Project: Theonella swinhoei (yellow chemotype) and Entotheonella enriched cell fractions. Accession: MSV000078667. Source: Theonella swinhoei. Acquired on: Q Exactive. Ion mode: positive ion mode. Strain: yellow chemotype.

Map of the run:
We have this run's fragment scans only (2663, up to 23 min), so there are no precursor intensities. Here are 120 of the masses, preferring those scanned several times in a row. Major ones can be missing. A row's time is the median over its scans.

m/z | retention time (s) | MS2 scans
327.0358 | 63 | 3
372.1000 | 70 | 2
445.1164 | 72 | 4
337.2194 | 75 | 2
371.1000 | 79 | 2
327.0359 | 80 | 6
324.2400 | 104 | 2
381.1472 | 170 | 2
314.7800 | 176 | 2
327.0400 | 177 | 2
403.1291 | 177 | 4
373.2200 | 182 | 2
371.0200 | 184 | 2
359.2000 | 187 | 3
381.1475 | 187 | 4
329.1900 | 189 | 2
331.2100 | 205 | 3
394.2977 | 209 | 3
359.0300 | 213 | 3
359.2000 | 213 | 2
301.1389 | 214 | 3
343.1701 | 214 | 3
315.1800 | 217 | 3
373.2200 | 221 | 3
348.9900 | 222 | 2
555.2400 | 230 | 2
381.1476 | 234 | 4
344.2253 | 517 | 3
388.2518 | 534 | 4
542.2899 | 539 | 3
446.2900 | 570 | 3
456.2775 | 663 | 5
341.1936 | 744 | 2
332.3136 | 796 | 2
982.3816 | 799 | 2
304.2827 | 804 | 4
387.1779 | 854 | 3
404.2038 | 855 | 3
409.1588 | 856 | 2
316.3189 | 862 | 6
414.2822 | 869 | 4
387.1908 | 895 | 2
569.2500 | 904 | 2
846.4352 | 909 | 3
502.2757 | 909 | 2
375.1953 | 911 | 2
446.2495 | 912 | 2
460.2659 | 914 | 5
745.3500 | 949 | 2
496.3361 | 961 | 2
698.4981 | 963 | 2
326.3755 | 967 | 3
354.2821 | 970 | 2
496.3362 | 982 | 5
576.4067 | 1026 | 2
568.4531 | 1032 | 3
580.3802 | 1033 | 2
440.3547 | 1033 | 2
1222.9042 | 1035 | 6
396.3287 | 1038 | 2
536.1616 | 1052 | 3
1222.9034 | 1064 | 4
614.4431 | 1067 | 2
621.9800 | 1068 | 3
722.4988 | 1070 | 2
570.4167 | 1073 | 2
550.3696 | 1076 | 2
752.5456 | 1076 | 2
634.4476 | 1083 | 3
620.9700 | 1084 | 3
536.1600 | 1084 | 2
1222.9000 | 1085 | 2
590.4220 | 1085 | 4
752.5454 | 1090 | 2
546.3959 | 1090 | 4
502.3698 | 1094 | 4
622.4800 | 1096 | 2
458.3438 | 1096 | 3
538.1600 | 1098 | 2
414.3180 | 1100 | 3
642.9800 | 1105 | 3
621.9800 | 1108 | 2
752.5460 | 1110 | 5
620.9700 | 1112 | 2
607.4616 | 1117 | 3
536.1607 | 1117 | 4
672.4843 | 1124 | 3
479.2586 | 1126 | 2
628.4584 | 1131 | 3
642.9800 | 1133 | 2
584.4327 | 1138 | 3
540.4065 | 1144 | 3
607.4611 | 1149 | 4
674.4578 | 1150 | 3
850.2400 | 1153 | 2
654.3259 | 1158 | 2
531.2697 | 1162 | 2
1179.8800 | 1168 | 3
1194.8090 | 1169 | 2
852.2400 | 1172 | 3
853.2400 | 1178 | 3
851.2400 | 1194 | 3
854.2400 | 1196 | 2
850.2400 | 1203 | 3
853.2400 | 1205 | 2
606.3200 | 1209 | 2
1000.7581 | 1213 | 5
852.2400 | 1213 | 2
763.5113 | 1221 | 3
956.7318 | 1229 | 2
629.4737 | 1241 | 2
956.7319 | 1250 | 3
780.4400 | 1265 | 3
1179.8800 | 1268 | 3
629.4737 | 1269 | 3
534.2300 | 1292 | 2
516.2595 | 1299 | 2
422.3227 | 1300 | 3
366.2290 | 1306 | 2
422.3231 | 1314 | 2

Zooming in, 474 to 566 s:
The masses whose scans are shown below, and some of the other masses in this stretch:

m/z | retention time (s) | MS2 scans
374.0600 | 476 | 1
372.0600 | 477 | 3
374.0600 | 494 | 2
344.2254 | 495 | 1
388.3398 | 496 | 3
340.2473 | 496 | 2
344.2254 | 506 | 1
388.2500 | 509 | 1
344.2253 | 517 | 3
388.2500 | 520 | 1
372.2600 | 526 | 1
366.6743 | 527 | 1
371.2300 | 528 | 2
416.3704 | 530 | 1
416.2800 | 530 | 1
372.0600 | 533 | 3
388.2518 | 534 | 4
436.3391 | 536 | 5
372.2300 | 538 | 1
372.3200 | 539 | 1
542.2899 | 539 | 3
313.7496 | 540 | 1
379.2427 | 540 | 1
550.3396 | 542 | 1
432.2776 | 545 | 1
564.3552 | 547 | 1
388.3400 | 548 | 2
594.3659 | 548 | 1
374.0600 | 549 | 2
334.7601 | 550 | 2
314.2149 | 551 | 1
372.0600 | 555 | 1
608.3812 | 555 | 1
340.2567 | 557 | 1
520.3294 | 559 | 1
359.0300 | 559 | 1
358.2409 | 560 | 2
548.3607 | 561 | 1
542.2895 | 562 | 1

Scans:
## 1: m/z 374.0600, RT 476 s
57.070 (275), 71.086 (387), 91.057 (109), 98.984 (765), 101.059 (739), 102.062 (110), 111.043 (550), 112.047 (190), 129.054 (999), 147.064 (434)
Small ions: 129.054 C6H9O3+, 111.043 C6H7O2+, 101.059 C5H9O2+, 71.086 C5H11+. No confident formula. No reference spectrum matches.

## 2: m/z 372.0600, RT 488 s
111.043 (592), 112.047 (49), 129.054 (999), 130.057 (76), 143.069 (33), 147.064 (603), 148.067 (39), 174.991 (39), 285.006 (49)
Small ions: 129.054 C6H9O3+, 111.043 C6H7O2+. No confident formula. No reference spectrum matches.

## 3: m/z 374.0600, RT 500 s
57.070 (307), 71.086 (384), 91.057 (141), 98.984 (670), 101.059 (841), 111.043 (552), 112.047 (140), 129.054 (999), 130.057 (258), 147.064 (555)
Small ions: 129.054 C6H9O3+, 111.043 C6H7O2+, 101.059 C5H9O2+, 71.086 C5H11+. No confident formula. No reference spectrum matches.

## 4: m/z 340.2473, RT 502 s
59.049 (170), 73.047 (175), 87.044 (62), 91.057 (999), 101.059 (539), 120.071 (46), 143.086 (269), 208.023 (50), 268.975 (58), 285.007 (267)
Small ions: 101.059 C5H9O2+, 87.044 C4H7O2+. No confident formula. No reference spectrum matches.

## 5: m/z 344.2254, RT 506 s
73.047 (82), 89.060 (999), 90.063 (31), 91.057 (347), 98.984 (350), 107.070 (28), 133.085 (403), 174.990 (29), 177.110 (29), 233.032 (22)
Likely heptaethylene glycol, OCCOCCOCCOCCOCCOCCOCCO (C14H30O8, [M+NH4]+). This scan alone may not settle the call. Estimated probability 0.79.
Ranked candidates for C14H30O8 [M+NH4]+:
heptaethylene glycol, OCCOCCOCCOCCOCCOCCOCCO (0.79)
not listed (0.21)
Peak formulas, by exact mass:
89.060 C4H9O2+ (*CCOCCO)
133.085 C6H13O3+ (*CCOCCOCCO)

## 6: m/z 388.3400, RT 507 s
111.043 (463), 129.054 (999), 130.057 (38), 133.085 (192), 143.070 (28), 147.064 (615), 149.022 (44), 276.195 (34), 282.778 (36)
Likely Di(2-ethylhexyl) adipate, CCCCC(CC)COC(=O)CCCCC(=O)OCC(CC)CCCC (C22H42O4, [M+NH4]+). Estimated probability 0.75. Likely class: Fatty Acyls.
Ranked candidates for C22H42O4 [M+NH4]+:
Di(2-ethylhexyl) adipate, CCCCC(CC)COC(=O)CCCCC(=O)OCC(CC)CCCC (0.75)
not listed (0.25)
Peak formulas, by exact mass:
111.043 C6H7O2+
129.054 C6H9O3+
147.064 C6H11O4+

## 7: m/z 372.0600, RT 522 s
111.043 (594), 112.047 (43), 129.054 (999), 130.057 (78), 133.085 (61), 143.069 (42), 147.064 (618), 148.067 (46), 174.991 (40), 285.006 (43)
Small ions: 133.085 C6H13O3+, 129.054 C6H9O3+, 111.043 C6H7O2+. No confident formula. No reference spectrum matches.

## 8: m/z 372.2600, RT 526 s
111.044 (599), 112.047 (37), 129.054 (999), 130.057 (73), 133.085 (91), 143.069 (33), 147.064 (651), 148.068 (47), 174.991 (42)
Small ions: 133.085 C6H13O3+, 129.054 C6H9O3+, 111.044 C6H7O2+. No confident formula. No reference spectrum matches.

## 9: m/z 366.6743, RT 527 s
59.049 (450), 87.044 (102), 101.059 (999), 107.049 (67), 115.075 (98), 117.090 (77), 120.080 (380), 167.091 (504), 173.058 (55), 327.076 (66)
Small ions: 120.080 C8H10N+, 117.090 C6H13O2+, 115.075 C6H11O2+, 107.049 C7H7O+, 101.059 C5H9O2+, 87.044 C4H7O2+, 59.049 C3H7O+. Commonly read as 120.080 (phenylalanine immonium), though other structures fit. No confident formula. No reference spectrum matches.

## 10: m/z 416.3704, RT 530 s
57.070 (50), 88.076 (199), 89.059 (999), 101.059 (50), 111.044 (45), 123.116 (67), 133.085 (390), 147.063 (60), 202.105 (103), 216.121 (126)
Best ion formula, uncertain: C24H50NO4+. Estimated probability 0.83.
Peak formulas, by exact mass:
57.070 C4H9+
88.076 C4H10NO+
101.059 C5H9O2+
111.044 C6H7O2+
123.116 C9H15+
147.063 C6H11O4+

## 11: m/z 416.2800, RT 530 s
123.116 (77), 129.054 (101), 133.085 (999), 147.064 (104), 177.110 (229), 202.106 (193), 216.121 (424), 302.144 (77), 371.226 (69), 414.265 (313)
Small ions: 133.085 C6H13O3+, 129.054 C6H9O3+, 123.116 C9H15+. Commonly read as 133.085 (polyethylene glycol unit), though other structures fit. No confident formula. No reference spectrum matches.

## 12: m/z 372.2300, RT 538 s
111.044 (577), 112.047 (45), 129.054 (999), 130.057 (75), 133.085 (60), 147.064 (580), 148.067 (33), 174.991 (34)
Small ions: 133.085 C6H13O3+, 129.054 C6H9O3+, 111.044 C6H7O2+. No confident formula. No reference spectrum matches.

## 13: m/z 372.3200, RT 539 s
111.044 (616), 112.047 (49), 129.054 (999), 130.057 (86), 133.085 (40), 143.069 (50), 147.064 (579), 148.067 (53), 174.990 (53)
Small ions: 129.054 C6H9O3+, 111.044 C6H7O2+. No confident formula. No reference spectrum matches.

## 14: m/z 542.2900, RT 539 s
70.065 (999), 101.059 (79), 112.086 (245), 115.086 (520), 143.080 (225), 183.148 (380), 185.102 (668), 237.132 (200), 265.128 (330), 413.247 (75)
Small ions: 143.080 C6H11N2O2+, 115.086 C5H11N2O+, 112.086 C5H10N3+, 101.059 C5H9O2+, 70.065 C4H8N+. Commonly read as 70.065 (proline immonium), though other structures fit. No confident formula. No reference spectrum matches.

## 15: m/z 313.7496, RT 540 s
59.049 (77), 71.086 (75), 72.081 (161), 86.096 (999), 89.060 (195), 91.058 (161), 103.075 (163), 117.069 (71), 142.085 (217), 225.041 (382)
Small ions: 103.075 C5H11O2+, 89.060 C4H9O2+, 86.096 C5H12N+, 72.081 C4H10N+, 71.086 C5H11+. Commonly read as 89.060 (polyethylene glycol unit), 86.096 (leucine or isoleucine immonium), though other structures fit. No confident formula. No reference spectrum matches.

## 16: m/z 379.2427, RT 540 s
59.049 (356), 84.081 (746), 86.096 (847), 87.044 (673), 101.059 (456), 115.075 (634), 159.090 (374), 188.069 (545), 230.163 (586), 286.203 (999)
Small ions: 159.090 C10H11N2+, 115.075 C6H11O2+, 101.059 C5H9O2+, 87.044 C4H7O2+, 86.096 C5H12N+, 84.081 C5H10N+, 59.049 C3H7O+. Commonly read as 159.090 (tryptophan immonium), 86.096 (leucine or isoleucine immonium), 84.081 (lysine or pipecolate immonium), though other structures fit. No confident formula. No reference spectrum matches.

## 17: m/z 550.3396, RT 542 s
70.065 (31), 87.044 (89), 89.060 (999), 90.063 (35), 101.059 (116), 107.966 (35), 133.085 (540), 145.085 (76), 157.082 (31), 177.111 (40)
Tentatively OCCOCCOCCOCC(COCCOCCO)(COCCOCCO)COCCOCCO or a related isomer (C23H48O13, [M+NH4]+). Estimated probability 0.51.
Peak formulas, by exact mass:
87.044 C4H7O2+
89.060 C4H9O2+
101.059 C5H9O2+
133.085 C6H13O3+
145.085 C7H13O3+
177.111 C8H17O4+

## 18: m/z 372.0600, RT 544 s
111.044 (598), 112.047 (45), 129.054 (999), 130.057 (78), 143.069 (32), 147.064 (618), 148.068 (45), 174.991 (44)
Small ions: 129.054 C6H9O3+, 111.044 C6H7O2+. Formula candidates: C15H15N3NaO5S+, score 0.13. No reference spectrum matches.

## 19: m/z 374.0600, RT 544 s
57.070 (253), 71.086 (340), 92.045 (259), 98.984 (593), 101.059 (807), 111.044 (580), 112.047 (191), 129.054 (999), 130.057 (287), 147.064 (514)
Small ions: 129.054 C6H9O3+, 111.044 C6H7O2+, 101.059 C5H9O2+, 71.086 C5H11+. No confident formula. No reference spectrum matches.

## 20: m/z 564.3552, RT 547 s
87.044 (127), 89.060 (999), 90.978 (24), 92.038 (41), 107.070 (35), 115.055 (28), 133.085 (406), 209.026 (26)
[M+NH4]+ of C24H50O13; best candidate, uncertain: dodecaethylene glycol, OCCOCCOCCOCCOCCOCCOCCOCCOCCOCCOCCOCCO. Estimated probability 0.65.
Ranked candidates for C24H50O13 [M+NH4]+:
dodecaethylene glycol, OCCOCCOCCOCCOCCOCCOCCOCCOCCOCCOCCOCCO (0.65)
not listed (0.35)
Peak formulas, by exact mass:
87.044 C4H7O2+
89.060 C4H9O2+
133.085 C6H13O3+

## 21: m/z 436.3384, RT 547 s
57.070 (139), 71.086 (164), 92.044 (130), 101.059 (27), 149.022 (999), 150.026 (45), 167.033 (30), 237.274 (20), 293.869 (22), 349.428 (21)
C26H46NO4+; most likely C26H42O4 as [M+NH4]+. No structure assigned. Estimated probability 0.90. Likely class: Benzene and substituted derivatives.
Ranked candidates for C26H42O4 [M+NH4]+:
Dinonyl phthalate, CCCCCCCCCOC(=O)c1ccccc1C(=O)OCCCCCCCCC (0.11)
Octyl decyl phthalate, CCCCCCCCCCOC(=O)c1ccccc1C(=O)OCCCCCCCC (0.05)
1-O-heptyl 2-O-undecyl benzene-1,2-dicarboxylate, CCCCCCCCCCCOC(=O)c1ccccc1C(=O)OCCCCCCC (0.04)
bis(2-ethylheptyl) benzene-1,2-dicarboxylate, CCCCCC(CC)COC(=O)c1ccccc1C(=O)OCC(CC)CCCCC (0.03)
not listed (0.77)
Peak formulas, by exact mass:
57.070 C4H9+
71.086 C5H11+
149.022 C8H5O3+

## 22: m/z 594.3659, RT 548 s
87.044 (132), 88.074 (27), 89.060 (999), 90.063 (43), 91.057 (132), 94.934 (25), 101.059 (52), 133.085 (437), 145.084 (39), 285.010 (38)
C25H56NO14+; most likely C25H52O14 as [M+NH4]+. No structure assigned. Estimated probability 0.94. Likely class: Glycerolipids.
Ranked candidates for C25H52O14 [M+NH4]+:
OCCOCCOCCOCCOCCOCCOCC(O)COCCOCCOCCOCCOCCO (in silico) (0.07)
OCCOCCOCCOCCOCCOCCOCCOCCOCCOCCOCCOCC(O)CO (in silico) (0.05)
COC(O)COCCOCCOCCOCCOCCOCCOCCOCCOCCOCCOCCO (0.04)
OCCOCCOCCOCCOCCOCCOCCOCC(O)COCCOCCOCCOCCO (in silico) (0.03)
not listed (0.81)
Peak formulas, by exact mass:
87.044 C4H7O2+
89.060 C4H9O2+
101.059 C5H9O2+
133.085 C6H13O3+

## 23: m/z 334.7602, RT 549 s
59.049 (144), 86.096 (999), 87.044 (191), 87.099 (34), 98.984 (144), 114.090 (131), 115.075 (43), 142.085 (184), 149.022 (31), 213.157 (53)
Small ions: 114.090 C6H12NO+, 87.044 C4H7O2+, 86.096 C5H12N+, 59.049 C3H7O+. Commonly read as 86.096 (leucine or isoleucine immonium), though other structures fit. No confident formula. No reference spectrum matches.

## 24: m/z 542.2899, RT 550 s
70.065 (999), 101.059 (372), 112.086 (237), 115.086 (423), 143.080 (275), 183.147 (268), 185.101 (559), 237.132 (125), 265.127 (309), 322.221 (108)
Small ions: 143.080 C6H11N2O2+, 115.086 C5H11N2O+, 112.086 C5H10N3+, 101.059 C5H9O2+, 70.065 C4H8N+. Commonly read as 70.065 (proline immonium), though other structures fit. No confident formula. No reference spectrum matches.

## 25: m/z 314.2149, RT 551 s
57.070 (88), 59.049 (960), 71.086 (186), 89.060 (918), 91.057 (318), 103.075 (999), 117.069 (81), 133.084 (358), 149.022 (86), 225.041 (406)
[M+NH4]+ of C13H28O7; best candidate, uncertain: hexaethylene glycol monomethyl ether, COCCOCCOCCOCCOCCOCCO. Estimated probability 0.69. Likely class: Organooxygen compounds.
Ranked candidates for C13H28O7 [M+NH4]+:
hexaethylene glycol monomethyl ether, COCCOCCOCCOCCOCCOCCO (0.69)
not listed (0.31)
Peak formulas, by exact mass:
57.070 C4H9+
59.049 C3H7O+
71.086 C5H11+
89.060 C4H9O2+
103.075 C5H11O2+
117.069 C9H9+
133.084 C6H13O3+

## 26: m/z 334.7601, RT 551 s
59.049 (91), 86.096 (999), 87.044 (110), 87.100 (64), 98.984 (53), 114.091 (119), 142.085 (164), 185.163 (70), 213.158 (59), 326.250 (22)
Small ions: 114.091 C6H12NO+, 87.044 C4H7O2+, 86.096 C5H12N+. Commonly read as 86.096 (leucine or isoleucine immonium), though other structures fit. No confident formula. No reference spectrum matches.

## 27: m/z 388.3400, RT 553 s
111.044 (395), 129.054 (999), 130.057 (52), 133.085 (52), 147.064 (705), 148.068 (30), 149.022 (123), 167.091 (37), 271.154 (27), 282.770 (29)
Likely Di(2-ethylhexyl) adipate, CCCCC(CC)COC(=O)CCCCC(=O)OCC(CC)CCCC (C22H42O4, [M+NH4]+). Estimated probability 0.75.
Ranked candidates for C22H42O4 [M+NH4]+:
Di(2-ethylhexyl) adipate, CCCCC(CC)COC(=O)CCCCC(=O)OCC(CC)CCCC (0.75)
not listed (0.25)
Peak formulas, by exact mass:
111.044 C6H7O2+
129.054 C6H9O3+
147.064 C6H11O4+

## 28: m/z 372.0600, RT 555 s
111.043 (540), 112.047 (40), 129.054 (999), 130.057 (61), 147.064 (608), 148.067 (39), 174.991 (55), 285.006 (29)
Small ions: 129.054 C6H9O3+, 111.043 C6H7O2+. No confident formula. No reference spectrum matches.

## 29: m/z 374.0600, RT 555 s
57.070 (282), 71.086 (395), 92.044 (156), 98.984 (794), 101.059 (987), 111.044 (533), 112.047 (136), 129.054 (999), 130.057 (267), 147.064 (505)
Formula candidates: C14H17NO9P+, score 0.52. The first would be C14H16NO9P as [M+H]+. Under C14H17NO9P+: fragment formulas: 147.064 C6H11O4+, 129.054 C6H9O3+, 111.044 C6H7O2+, 101.059 C5H9O2+, 98.984 H4O4P+, 71.086 C5H11+, 57.070 C4H9+. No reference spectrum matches.

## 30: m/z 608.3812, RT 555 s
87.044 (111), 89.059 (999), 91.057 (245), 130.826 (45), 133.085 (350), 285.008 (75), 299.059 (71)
C26H54O14, seen as [M+NH4]+; assigned to HO-PEG13-OH, OCCOCCOCCOCCOCCOCCOCCOCCOCCOCCOCCOCCOCCO. Estimated probability 0.93. Likely class: Organooxygen compounds.
Ranked candidates for C26H54O14 [M+NH4]+:
HO-PEG13-OH, OCCOCCOCCOCCOCCOCCOCCOCCOCCOCCOCCOCCOCCO (0.93)
not listed (0.07)
Peak formulas, by exact mass:
87.044 C4H7O2+
89.059 C4H9O2+ (*CCOCCO)
133.085 C6H13O3+ (*CCOCCOCCO)
299.059 C9H15O11+

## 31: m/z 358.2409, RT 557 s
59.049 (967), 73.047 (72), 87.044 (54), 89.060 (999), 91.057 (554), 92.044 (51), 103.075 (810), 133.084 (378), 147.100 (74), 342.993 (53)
Tentatively COCCOCCOCCOCCOCCOCCOCCO or a related isomer (C15H32O8, [M+NH4]+). Estimated probability 0.52. Likely class: Organooxygen compounds.
Ranked candidates for C15H32O8 [M+NH4]+:
COCCOCCOCCOCCOCCOCCOCCO (0.45)
not listed (0.55)
Peak formulas, by exact mass:
59.049 C3H7O+
87.044 C4H7O2+
89.060 C4H9O2+
103.075 C5H11O2+
133.084 C6H13O3+
147.100 C7H15O3+

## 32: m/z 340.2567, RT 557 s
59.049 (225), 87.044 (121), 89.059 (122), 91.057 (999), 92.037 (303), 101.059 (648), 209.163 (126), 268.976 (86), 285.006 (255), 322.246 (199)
Best ion formula, uncertain: C18H34N3O3+. This spectrum alone may not be enough to confirm it. Estimated probability 0.64.
Ranked candidates for C18H33N3O3 [M+H]+:
O=C1CCCCCNC(=O)CCCCCNC(=O)CCCCCN1 (0.32)
not listed (0.68)
Peak formulas, by exact mass:
59.049 C3H7O+
87.044 C4H7O2+
92.037 C5H4N2+•
101.059 C5H9O2+
209.163 C12H21N2O+
322.246 C18H32N3O2+

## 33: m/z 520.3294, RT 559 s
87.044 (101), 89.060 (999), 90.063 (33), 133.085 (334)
C22H46O12, seen as [M+NH4]+. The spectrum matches undecaethylene glycol, C(COCCOCCOCCOCCOCCOCCOCCOCCO)OCCOCCO (MSI level 2).
Peak formulas, by exact mass:
87.044 C4H7O2+
89.060 C4H9O2+ (*CCOCCO)
133.085 C6H13O3+ (*CCOCCOCCO)

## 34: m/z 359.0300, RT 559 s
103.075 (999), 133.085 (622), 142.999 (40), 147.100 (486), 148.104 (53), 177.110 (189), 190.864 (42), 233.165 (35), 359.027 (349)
Small ions: 103.075 C5H11O2+. Formula candidates: C12H17NaO7PS+, score 0.15. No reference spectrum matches.

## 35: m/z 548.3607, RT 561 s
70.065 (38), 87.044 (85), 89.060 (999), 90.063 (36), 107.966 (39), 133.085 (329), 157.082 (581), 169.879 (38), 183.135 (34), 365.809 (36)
C24H54NO12+; most likely C24H50O12 as [M+NH4]+. No structure assigned. Estimated probability 0.90. Likely class: Organooxygen compounds.
Ranked candidates for C24H50O12 [M+NH4]+:
OCCOCCOCCOCCOCCOCCCCOCCOCCOCCOCCOCCO (in silico) (0.09)
CCC(COCCOCCOCCO)(COCCOCCOCCO)COCCOCCOCCO (0.07)
CCOCCOCCOCCOCCOCCOCCOCCOCCOCCOCCOCCO (in silico) (0.03)
not listed (0.81)
Peak formulas, by exact mass:
87.044 C4H7O2+
89.060 C4H9O2+
133.085 C6H13O3+

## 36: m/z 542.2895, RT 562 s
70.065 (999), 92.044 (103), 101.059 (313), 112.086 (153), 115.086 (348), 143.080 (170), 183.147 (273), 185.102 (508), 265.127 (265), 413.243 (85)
Small ions: 143.080 C6H11N2O2+, 115.086 C5H11N2O+, 112.086 C5H10N3+, 101.059 C5H9O2+, 70.065 C4H8N+. Commonly read as 70.065 (proline immonium), though other structures fit. No confident formula. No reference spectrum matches.

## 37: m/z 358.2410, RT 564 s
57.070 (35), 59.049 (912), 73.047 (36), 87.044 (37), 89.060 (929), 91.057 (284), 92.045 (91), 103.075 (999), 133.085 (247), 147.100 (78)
Tentatively COCCOCCOCCOCCOCCOCCOCCO or a related isomer (C15H32O8, [M+NH4]+). Estimated probability 0.52. Likely class: Organooxygen compounds.
Ranked candidates for C15H32O8 [M+NH4]+:
COCCOCCOCCOCCOCCOCCOCCO (0.45)
not listed (0.55)
Peak formulas, by exact mass:
59.049 C3H7O+
89.060 C4H9O2+
103.075 C5H11O2+
133.085 C6H13O3+
147.100 C7H15O3+

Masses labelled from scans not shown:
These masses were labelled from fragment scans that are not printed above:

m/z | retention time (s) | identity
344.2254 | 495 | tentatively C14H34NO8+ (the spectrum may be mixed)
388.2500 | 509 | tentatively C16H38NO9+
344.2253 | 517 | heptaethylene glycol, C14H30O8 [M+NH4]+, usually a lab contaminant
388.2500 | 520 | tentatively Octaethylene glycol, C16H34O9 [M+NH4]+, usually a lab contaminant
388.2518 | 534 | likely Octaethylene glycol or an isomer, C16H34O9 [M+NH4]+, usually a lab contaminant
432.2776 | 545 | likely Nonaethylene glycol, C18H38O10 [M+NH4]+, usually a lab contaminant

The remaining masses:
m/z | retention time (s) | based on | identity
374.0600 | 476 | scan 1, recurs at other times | unknown (perhaps background, or a peak's tail)
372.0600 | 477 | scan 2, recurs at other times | unknown (perhaps background, or a peak's tail)
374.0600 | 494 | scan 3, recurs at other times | unknown (perhaps background, or a peak's tail)
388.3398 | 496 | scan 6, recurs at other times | likely Di(2-ethylhexyl) adipate, C22H42O4 [M+NH4]+, usually a lab contaminant (perhaps background, or a peak's tail)
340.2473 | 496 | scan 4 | unknown
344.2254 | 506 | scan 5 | likely heptaethylene glycol, C14H30O8 [M+NH4]+, usually a lab contaminant
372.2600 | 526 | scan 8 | unknown
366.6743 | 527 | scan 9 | unknown
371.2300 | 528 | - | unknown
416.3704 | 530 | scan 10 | tentatively C24H50NO4+
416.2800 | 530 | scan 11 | unknown
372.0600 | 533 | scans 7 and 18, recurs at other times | unknown (perhaps background, or a peak's tail)
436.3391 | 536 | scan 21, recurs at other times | probably C26H42O4 [M+NH4]+ (perhaps background, or a peak's tail)
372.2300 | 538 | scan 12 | unknown
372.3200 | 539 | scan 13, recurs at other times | unknown (perhaps background, or a peak's tail)
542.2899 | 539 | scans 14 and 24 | unknown
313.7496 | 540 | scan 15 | unknown
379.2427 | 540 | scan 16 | unknown
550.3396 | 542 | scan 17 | tentatively OCCOCCOCCOCC(COCCOCCO)(COCCOCCO)COCCOCCO or an isomer, C23H48O13 [M+NH4]+, usually a lab contaminant
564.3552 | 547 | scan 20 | tentatively dodecaethylene glycol, C24H50O13 [M+NH4]+, usually a lab contaminant
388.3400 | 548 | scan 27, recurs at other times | likely Di(2-ethylhexyl) adipate, C22H42O4 [M+NH4]+, usually a lab contaminant (perhaps background, or a peak's tail)
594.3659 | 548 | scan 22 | probably C25H52O14 [M+NH4]+
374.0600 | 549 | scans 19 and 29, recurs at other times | unknown (perhaps background, or a peak's tail)
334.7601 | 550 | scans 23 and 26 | unknown
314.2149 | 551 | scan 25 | tentatively hexaethylene glycol monomethyl ether, C13H28O7 [M+NH4]+, usually a lab contaminant
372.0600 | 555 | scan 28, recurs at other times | unknown (perhaps background, or a peak's tail)
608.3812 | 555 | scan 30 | HO-PEG13-OH, C26H54O14 [M+NH4]+, usually a lab contaminant
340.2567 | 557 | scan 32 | tentatively C18H34N3O3+
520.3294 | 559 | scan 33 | putatively undecaethylene glycol, C22H46O12 [M+NH4]+, usually a lab contaminant
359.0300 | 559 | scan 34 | unknown
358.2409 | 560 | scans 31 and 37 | tentatively COCCOCCOCCOCCOCCOCCOCCO or an isomer, C15H32O8 [M+NH4]+, usually a lab contaminant
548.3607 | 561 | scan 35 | probably C24H50O12 [M+NH4]+
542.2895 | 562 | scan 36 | unknown